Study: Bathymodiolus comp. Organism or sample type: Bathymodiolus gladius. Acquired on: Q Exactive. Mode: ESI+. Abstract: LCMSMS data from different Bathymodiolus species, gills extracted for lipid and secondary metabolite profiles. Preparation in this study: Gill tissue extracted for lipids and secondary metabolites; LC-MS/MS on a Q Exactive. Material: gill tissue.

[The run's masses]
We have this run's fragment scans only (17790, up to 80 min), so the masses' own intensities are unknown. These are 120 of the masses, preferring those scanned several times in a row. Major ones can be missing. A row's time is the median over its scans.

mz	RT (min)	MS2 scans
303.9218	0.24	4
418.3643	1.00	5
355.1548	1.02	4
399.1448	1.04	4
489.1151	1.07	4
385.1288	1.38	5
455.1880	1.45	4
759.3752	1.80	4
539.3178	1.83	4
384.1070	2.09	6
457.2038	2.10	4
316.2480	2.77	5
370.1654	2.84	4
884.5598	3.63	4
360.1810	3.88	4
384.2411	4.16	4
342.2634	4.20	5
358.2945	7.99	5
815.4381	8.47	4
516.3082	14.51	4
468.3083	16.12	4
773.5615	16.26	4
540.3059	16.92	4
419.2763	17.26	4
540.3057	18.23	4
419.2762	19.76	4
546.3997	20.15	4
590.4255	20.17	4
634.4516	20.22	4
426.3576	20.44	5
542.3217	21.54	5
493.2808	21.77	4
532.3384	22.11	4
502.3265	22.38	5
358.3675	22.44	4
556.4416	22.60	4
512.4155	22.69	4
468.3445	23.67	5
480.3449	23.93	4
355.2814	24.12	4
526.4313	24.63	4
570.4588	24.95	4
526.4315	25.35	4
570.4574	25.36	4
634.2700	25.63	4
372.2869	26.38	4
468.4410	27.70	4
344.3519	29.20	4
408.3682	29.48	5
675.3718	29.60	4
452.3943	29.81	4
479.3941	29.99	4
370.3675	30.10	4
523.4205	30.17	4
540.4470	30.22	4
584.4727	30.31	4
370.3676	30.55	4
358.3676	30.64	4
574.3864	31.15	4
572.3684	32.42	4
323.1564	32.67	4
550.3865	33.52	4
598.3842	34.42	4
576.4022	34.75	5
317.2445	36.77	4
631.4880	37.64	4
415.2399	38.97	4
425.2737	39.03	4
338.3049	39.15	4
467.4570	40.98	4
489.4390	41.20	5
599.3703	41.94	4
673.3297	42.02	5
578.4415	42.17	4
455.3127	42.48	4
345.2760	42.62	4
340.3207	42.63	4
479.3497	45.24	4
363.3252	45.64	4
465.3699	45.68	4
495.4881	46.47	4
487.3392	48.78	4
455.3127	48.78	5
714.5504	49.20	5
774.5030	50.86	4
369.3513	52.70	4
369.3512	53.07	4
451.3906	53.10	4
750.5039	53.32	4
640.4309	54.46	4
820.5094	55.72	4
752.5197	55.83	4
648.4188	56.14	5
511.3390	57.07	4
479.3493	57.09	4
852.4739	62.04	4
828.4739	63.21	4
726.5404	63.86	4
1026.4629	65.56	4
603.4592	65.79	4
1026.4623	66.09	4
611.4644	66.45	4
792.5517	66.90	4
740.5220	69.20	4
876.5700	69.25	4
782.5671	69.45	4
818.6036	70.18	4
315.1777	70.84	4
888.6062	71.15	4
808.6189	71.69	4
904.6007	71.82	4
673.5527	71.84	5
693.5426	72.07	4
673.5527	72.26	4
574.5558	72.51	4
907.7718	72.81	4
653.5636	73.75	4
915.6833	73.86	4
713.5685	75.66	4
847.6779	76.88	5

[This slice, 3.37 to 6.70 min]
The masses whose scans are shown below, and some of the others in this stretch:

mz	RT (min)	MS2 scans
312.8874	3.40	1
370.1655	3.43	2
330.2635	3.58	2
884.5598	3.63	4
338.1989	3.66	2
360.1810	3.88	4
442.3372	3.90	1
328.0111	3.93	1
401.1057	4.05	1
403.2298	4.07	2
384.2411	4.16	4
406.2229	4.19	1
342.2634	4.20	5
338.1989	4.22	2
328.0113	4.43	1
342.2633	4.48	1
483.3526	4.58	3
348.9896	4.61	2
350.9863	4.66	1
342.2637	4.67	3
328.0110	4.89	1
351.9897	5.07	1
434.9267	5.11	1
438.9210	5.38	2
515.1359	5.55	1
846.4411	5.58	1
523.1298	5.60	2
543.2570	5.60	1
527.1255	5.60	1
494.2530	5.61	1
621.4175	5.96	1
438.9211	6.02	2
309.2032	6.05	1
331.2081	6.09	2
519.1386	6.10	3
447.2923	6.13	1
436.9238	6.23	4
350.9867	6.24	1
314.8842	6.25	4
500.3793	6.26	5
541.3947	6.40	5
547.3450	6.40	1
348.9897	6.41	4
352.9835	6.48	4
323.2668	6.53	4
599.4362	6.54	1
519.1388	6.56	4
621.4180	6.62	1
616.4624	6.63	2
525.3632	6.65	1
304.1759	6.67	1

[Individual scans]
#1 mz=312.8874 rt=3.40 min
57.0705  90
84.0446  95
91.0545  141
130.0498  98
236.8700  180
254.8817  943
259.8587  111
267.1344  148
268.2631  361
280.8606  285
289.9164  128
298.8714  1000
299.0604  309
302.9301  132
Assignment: By mass alone: 91.0545 C7H7+, 84.0446 C4H6NO+, 57.0705 C4H9+.

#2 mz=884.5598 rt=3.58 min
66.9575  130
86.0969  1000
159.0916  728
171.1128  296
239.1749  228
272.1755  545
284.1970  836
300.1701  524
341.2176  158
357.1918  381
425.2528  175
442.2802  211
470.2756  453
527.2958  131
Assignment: C45H74N9O9+; most likely C45H73N9O9 as [M+H]+. No structure assigned. Class: Polypeptides.
Peaks:
470.2756: C24H40NO8+
442.2802: C23H40NO7+
425.2528: C19H33N6O5+
357.1918: C18H29O7+
341.2176: C15H33O8+
300.1701: C15H20N6O+•
284.1970: C14H26N3O3+
272.1755: C16H22N3O+
239.1749: C11H21N5O+•
171.1128: C8H15N2O2+
159.0916: C10H11N2+
86.0969: C5H12N+

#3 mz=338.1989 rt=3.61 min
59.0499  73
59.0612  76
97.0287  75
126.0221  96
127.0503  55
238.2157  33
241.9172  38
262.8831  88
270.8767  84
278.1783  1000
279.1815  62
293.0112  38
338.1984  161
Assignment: Tentative formulas, best first: C15H32NO5S+, score 0.10. Neutral losses: C2H4O2 to 278.1783. By mass alone: 127.0503 C5H7N2O2+, 97.0287 C5H5O2+.

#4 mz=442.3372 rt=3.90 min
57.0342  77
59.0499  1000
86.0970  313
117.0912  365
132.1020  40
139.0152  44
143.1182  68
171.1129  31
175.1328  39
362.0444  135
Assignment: The ion is C21H48NO8+.
Peaks:
117.0912: C6H13O2+
59.0499: C3H7O+
57.0342: C3H5O+

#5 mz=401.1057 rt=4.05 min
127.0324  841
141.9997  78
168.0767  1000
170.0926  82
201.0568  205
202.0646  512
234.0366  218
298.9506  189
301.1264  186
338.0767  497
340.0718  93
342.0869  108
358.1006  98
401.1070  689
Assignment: Best ion formula, uncertain: C14H21N6O4S2+.
Chance of each structure for C14H20N6O4S2 [M+H]+:
ovothiol A disulfide, Cn1cnc(SSc2ncn(C)c2CC(N)C(=O)O)c1CC(N)C(=O)O, p=0.34
Cn1cnc(CC(N)C(=O)O)c1SSc1c(CC(N)C(=O)O)ncn1C, p=0.19
none of these, p=0.47
Peaks:
401.1070: C14H21N6O4S2+ precursor
358.1006: C13H20N5O3S2+ loss of HNCO
301.1264: C11H21N6S2+ loss of C3O4
234.0366: C7H12N3O2S2+
202.0646: C7H12N3O2S+
170.0926: C7H12N3O2+
168.0767: C7H10N3O2+
127.0324: C5H7N2S+

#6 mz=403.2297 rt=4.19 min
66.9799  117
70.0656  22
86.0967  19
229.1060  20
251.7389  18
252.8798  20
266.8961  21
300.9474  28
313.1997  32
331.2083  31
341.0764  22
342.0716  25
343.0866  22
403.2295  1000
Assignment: By mass alone: 86.0967 C5H12N+, 70.0656 C4H8N+. Often a marker: 86.0967 (leucine or isoleucine immonium), 70.0656 (proline immonium); isomers are possible.

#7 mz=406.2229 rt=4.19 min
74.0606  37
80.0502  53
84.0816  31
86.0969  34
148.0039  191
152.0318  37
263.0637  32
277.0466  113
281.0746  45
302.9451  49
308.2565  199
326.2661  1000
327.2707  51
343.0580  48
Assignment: Neutral losses: SO3 to 326.2661. By mass alone: 80.0502 C5H6N+.

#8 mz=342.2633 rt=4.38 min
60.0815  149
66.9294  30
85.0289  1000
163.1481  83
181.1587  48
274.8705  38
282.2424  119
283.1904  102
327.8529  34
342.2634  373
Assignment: CAR 12:1, C19H35NO4, [M+H]+; acylcarnitine by its class-specific fragments.
Peaks:
342.2634: C19H36NO4+ precursor
283.1904: C16H27O4+ loss of C3H9N
181.1587: C12H21O+
163.1481: C12H19+
85.0289: C4H5O2+
60.0815: C3H10N+

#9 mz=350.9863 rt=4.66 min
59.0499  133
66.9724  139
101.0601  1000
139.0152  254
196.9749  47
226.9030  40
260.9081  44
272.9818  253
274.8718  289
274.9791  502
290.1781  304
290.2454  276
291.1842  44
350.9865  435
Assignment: By mass alone: 101.0601 C5H9O2+, 59.0499 C3H7O+.

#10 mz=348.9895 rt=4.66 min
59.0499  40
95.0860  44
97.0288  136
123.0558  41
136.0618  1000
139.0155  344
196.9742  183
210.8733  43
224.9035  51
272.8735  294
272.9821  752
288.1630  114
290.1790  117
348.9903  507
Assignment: Best ion formula, uncertain: C9H18Cl3NaO4P+.

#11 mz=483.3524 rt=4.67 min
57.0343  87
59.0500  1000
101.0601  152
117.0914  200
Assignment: [M+H]+ of C24H50O9; best candidate, uncertain: PPG (8), CC(O)COC(C)COC(C)COC(C)COC(C)COC(C)COC(C)COC(C)CO.
Chance of each structure for C24H50O9 [M+H]+:
PPG (8), CC(O)COC(C)COC(C)COC(C)COC(C)COC(C)COC(C)COC(C)CO, p=0.58
none of these, p=0.42
Peaks:
117.0914: C6H13O2+
101.0601: C5H9O2+
59.0500: C3H7O+
57.0343: C3H5O+

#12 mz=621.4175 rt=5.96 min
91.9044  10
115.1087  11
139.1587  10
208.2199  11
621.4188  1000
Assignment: The ion is C30H62NaO11+. Another ion of the same compound would help confirm this.

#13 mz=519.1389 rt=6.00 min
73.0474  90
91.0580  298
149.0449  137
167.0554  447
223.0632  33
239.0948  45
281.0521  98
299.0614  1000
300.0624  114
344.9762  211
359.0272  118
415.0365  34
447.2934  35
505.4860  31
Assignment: Likely siloxane background ion.

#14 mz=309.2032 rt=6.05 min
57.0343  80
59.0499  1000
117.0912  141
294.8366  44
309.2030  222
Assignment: Best ion formula, uncertain: C16H30NaO4+. The call may need more than this one scan.
Chance of each structure for C16H30O4 [M+Na]+:
2,2,4-Trimethyl-1,3-pentadienol diisobutyrate, CC(C)C(=O)OCC(C)(C)C(OC(=O)C(C)C)C(C)C, p=0.37
(3-butanoyloxy-2,2,4-trimethylpentyl) butanoate, CCCC(=O)OCC(C)(C)C(OC(=O)CCC)C(C)C, p=0.03
2,4,4-trimethylpentane-1,3-diyl bis(2-methylpropanoate), CC(C)C(=O)OCC(C)C(OC(=O)C(C)C)C(C)(C)C, p=0.03
none of these, p=0.57
Peaks:
309.2030: C16H30NaO4+ precursor
117.0912: C6H13O2+
59.0499: C3H7O+
57.0343: C3H5O+

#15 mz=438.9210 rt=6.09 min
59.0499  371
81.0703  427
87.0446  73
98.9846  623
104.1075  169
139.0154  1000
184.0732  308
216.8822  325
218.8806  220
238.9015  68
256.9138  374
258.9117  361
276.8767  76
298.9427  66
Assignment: By mass alone: 104.1075 C5H14NO+, 87.0446 C4H7O2+, 81.0703 C6H9+. Often a marker: 104.1075 (choline); isomers are possible.

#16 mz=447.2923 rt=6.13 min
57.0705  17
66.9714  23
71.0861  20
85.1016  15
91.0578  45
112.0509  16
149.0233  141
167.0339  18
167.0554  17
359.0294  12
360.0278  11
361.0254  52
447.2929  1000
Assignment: The ion is C21H44NaO8+. Another ion of the same compound would help confirm this.

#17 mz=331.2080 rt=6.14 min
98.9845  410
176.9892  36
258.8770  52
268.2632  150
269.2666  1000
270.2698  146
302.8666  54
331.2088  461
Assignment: The ion is C15H32NaO6+. Another ion of the same compound would help confirm this. Much of the strong signal is not assigned to this ion.

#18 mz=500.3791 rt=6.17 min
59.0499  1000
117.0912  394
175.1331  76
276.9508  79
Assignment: [M+NH4]+ of C24H50O9, probably PPG (8), CC(O)COC(C)COC(C)COC(C)COC(C)COC(C)COC(C)COC(C)CO. Class: Organooxygen compounds.
Chance of each structure for C24H50O9 [M+NH4]+:
PPG (8), CC(O)COC(C)COC(C)COC(C)COC(C)COC(C)COC(C)COC(C)CO, p=0.71
CC(O)COC(C)COC(C)COC(C)COCC(C)OCC(C)OCC(C)OCC(C)O, p=0.06
none of these, p=0.23
Peaks:
175.1331: C9H19O3+
117.0912: C6H13O2+
59.0499: C3H7O+

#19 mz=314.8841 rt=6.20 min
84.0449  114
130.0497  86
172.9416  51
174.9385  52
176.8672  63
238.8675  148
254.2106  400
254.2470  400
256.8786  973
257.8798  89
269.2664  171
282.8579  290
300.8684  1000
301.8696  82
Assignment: Likely inorganic or metal-containing ion.

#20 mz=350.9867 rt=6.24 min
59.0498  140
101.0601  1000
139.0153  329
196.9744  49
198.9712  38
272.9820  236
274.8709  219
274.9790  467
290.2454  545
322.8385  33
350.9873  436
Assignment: Best ion formula, uncertain: C9H18Cl3NaO4P+. What was isolated is the M+2 isotope of that ion.

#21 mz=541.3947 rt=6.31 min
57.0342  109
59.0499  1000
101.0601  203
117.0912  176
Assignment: [M+H]+ of C27H56O10, probably PPG (9), CC(O)COC(C)COC(C)COC(C)COC(C)COC(C)COC(C)COC(C)COC(C)CO. Class: Organooxygen compounds.
Chance of each structure for C27H56O10 [M+H]+:
PPG (9), CC(O)COC(C)COC(C)COC(C)COC(C)COC(C)COC(C)COC(C)COC(C)CO, p=0.71
none of these, p=0.29
Peaks:
117.0912: C6H13O2+
101.0601: C5H9O2+
59.0499: C3H7O+
57.0342: C3H5O+

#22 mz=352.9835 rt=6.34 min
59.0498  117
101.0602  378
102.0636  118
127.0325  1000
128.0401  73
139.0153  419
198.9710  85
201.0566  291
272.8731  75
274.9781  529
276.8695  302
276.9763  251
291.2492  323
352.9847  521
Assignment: By mass alone: 101.0602 C5H9O2+, 59.0498 C3H7O+.

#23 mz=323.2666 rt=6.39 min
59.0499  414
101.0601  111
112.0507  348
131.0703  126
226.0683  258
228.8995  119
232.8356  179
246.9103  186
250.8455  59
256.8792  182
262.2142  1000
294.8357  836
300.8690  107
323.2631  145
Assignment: Best ion formula, uncertain: C17H36N2NaO2+.
Chance of each structure for C17H36N2O2 [M+Na]+:
lauramidopropyl dimethylamine oxide, CCCCCCCCCCCC(=O)NCCC[N+](C)(C)[O-], p=0.41
none of these, p=0.59
Peaks:
262.2142: C15H29NNaO+ loss of C2H7NO
101.0601: C5H9O2+
59.0499: C3H7O+

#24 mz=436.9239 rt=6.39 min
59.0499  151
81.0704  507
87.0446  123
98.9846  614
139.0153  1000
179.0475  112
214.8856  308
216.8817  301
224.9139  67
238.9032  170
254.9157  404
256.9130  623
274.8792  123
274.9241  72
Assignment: Likely inorganic or metal-containing ion.

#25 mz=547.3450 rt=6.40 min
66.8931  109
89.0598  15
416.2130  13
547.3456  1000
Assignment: Best ion formula, uncertain: C26H52NaO10+. Another ion of the same compound would help confirm this.

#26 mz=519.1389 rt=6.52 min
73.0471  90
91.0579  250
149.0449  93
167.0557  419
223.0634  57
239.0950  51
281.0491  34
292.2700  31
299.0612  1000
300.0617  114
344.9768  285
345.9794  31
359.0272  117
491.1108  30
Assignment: Likely siloxane background ion.

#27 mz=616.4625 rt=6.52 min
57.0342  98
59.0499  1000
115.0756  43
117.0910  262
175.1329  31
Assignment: [M+NH4]+ of C30H62O11; best candidate, uncertain: PPG (10), CC(O)COC(C)COC(C)COC(C)COC(C)COC(C)COC(C)COC(C)COC(C)COC(C)CO. Class: Organooxygen compounds.
Chance of each structure for C30H62O11 [M+NH4]+:
PPG (10), CC(O)COC(C)COC(C)COC(C)COC(C)COC(C)COC(C)COC(C)COC(C)COC(C)CO, p=0.58
CC(O)COC(C)COC(C)COC(C)COC(C)COCC(C)OCC(C)OCC(C)OCC(C)OCC(C)O, p=0.06
none of these, p=0.36
Peaks:
117.0910: C6H13O2+
115.0756: C6H11O2+
59.0499: C3H7O+
57.0342: C3H5O+

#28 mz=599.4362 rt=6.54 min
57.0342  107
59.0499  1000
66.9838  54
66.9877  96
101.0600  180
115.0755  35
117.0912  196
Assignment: [M+H]+ of C30H62O11; a weak lead is CC(O)COC(C)COC(C)COC(C)COC(C)COCC(C)OCC(C)OCC(C)OCC(C)OCC(C)O or something close to it. Class: Organooxygen compounds.
Peaks:
117.0912: C6H13O2+
101.0600: C5H9O2+
59.0499: C3H7O+
57.0342: C3H5O+

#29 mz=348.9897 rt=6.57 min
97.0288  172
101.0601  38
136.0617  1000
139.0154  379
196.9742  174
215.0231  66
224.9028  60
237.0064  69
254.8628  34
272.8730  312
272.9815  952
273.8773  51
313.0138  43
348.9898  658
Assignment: [M+Na]+ of C9H18Cl3O4P; best candidate, uncertain: Tris(1-chloro-2-propyl)phosphate, CC(CCl)OP(=O)(OC(C)CCl)OC(C)CCl.

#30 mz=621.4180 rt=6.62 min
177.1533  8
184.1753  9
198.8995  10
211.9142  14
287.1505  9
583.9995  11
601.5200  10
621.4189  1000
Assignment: The ion is C30H62NaO11+. Another ion of the same compound would help confirm this.

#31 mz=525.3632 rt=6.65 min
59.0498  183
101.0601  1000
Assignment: Best ion formula, uncertain: C26H53O10+.
Chance of each structure for C26H52O10 [M+H]+:
CC(=O)OCCCOCCCOCCCOCCCOCCCOCCCOCCCOCCCO, p=0.28
CCCCCCCOCCOCCOCCOCCOCCOCCOCCOCCC(=O)OCC, p=0.03
none of these, p=0.69
Peaks:
101.0601: C5H9O2+
59.0498: C3H7O+

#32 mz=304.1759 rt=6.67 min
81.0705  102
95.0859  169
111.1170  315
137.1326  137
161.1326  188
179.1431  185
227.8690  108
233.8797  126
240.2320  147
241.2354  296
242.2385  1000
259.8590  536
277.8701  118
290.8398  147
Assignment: Best ion formula, uncertain: C14H26NO6+. The call may need more than this one scan. Much of the strong signal is not assigned to this ion.

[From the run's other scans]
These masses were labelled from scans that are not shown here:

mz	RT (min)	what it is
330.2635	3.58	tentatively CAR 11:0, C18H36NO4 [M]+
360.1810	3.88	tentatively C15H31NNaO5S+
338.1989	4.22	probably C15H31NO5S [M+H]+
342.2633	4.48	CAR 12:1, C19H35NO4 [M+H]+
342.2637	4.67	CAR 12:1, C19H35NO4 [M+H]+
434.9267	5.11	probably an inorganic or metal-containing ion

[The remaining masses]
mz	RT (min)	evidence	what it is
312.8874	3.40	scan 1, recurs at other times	not assigned (perhaps background, or a peak's tail)
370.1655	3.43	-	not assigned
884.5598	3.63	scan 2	probably C45H73N9O9 [M+H]+
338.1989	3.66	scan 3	not assigned
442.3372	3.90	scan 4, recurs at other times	C21H48NO8+ (perhaps background, or a peak's tail)
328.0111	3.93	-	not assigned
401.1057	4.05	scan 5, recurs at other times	tentatively C14H21N6O4S2+ (perhaps background, or a peak's tail)
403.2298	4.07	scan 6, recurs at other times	not assigned (perhaps background, or a peak's tail)
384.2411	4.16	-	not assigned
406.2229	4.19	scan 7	not assigned
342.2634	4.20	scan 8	CAR 12:1, C19H35NO4 [M+H]+
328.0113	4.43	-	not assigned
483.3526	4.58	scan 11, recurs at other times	tentatively PPG (8), C24H50O9 [M+H]+, usually a lab contaminant (perhaps background, or a peak's tail)
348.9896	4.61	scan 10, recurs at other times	tentatively C9H18Cl3NaO4P+ (perhaps background, or a peak's tail)
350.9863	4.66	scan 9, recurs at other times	not assigned (perhaps background, or a peak's tail)
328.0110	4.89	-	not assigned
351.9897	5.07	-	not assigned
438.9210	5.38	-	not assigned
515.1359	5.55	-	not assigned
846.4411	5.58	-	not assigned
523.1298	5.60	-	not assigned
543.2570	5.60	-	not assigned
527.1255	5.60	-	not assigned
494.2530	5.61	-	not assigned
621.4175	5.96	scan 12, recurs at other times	probably C30H62NaO11+ (perhaps background, or a peak's tail)
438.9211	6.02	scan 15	not assigned
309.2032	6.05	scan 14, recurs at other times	tentatively C16H30NaO4+ (perhaps background, or a peak's tail)
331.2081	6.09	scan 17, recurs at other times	probably C15H32NaO6+ (the spectrum may be mixed) (perhaps background, or a peak's tail)
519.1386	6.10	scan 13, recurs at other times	probably a siloxane background ion (perhaps background, or a peak's tail)
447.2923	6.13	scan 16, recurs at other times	probably C21H44NaO8+ (perhaps background, or a peak's tail)
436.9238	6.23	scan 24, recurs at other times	probably an inorganic or metal-containing ion (perhaps background, or a peak's tail)
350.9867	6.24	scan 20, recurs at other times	perhaps an isotope peak of C9H18Cl3NaO4P+ (perhaps background, or a peak's tail)
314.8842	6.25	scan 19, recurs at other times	probably an inorganic or metal-containing ion (perhaps background, or a peak's tail)
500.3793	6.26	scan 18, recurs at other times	likely PPG (8), C24H50O9 [M+NH4]+, usually a lab contaminant (perhaps background, or a peak's tail)
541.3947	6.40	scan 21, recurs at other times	likely PPG (9), C27H56O10 [M+H]+, usually a lab contaminant (perhaps background, or a peak's tail)
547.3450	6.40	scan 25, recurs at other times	tentatively C26H52NaO10+ (perhaps background, or a peak's tail)
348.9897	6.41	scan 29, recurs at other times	tentatively Tris(1-chloro-2-propyl)phosphate, C9H18Cl3O4P [M+Na]+, usually a lab contaminant (perhaps background, or a peak's tail)
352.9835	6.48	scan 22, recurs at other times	not assigned (perhaps background, or a peak's tail)
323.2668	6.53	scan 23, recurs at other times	tentatively C17H36N2NaO2+ (perhaps background, or a peak's tail)
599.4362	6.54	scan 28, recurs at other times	tentatively CC(O)COC(C)COC(C)COC(C)COC(C)COCC(C)OCC(C)OCC(C)OCC(C)OCC(C)O or an isomer, C30H62O11 [M+H]+, usually a lab contaminant (perhaps background, or a peak's tail)
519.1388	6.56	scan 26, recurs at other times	probably a siloxane background ion (perhaps background, or a peak's tail)
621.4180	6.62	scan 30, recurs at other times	probably C30H62NaO11+ (perhaps background, or a peak's tail)
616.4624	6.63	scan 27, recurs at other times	tentatively PPG (10), C30H62O11 [M+NH4]+, usually a lab contaminant (perhaps background, or a peak's tail)
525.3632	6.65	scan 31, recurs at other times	tentatively C26H53O10+ (perhaps background, or a peak's tail)
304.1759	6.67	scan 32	tentatively C14H26NO6+ (the spectrum may be mixed)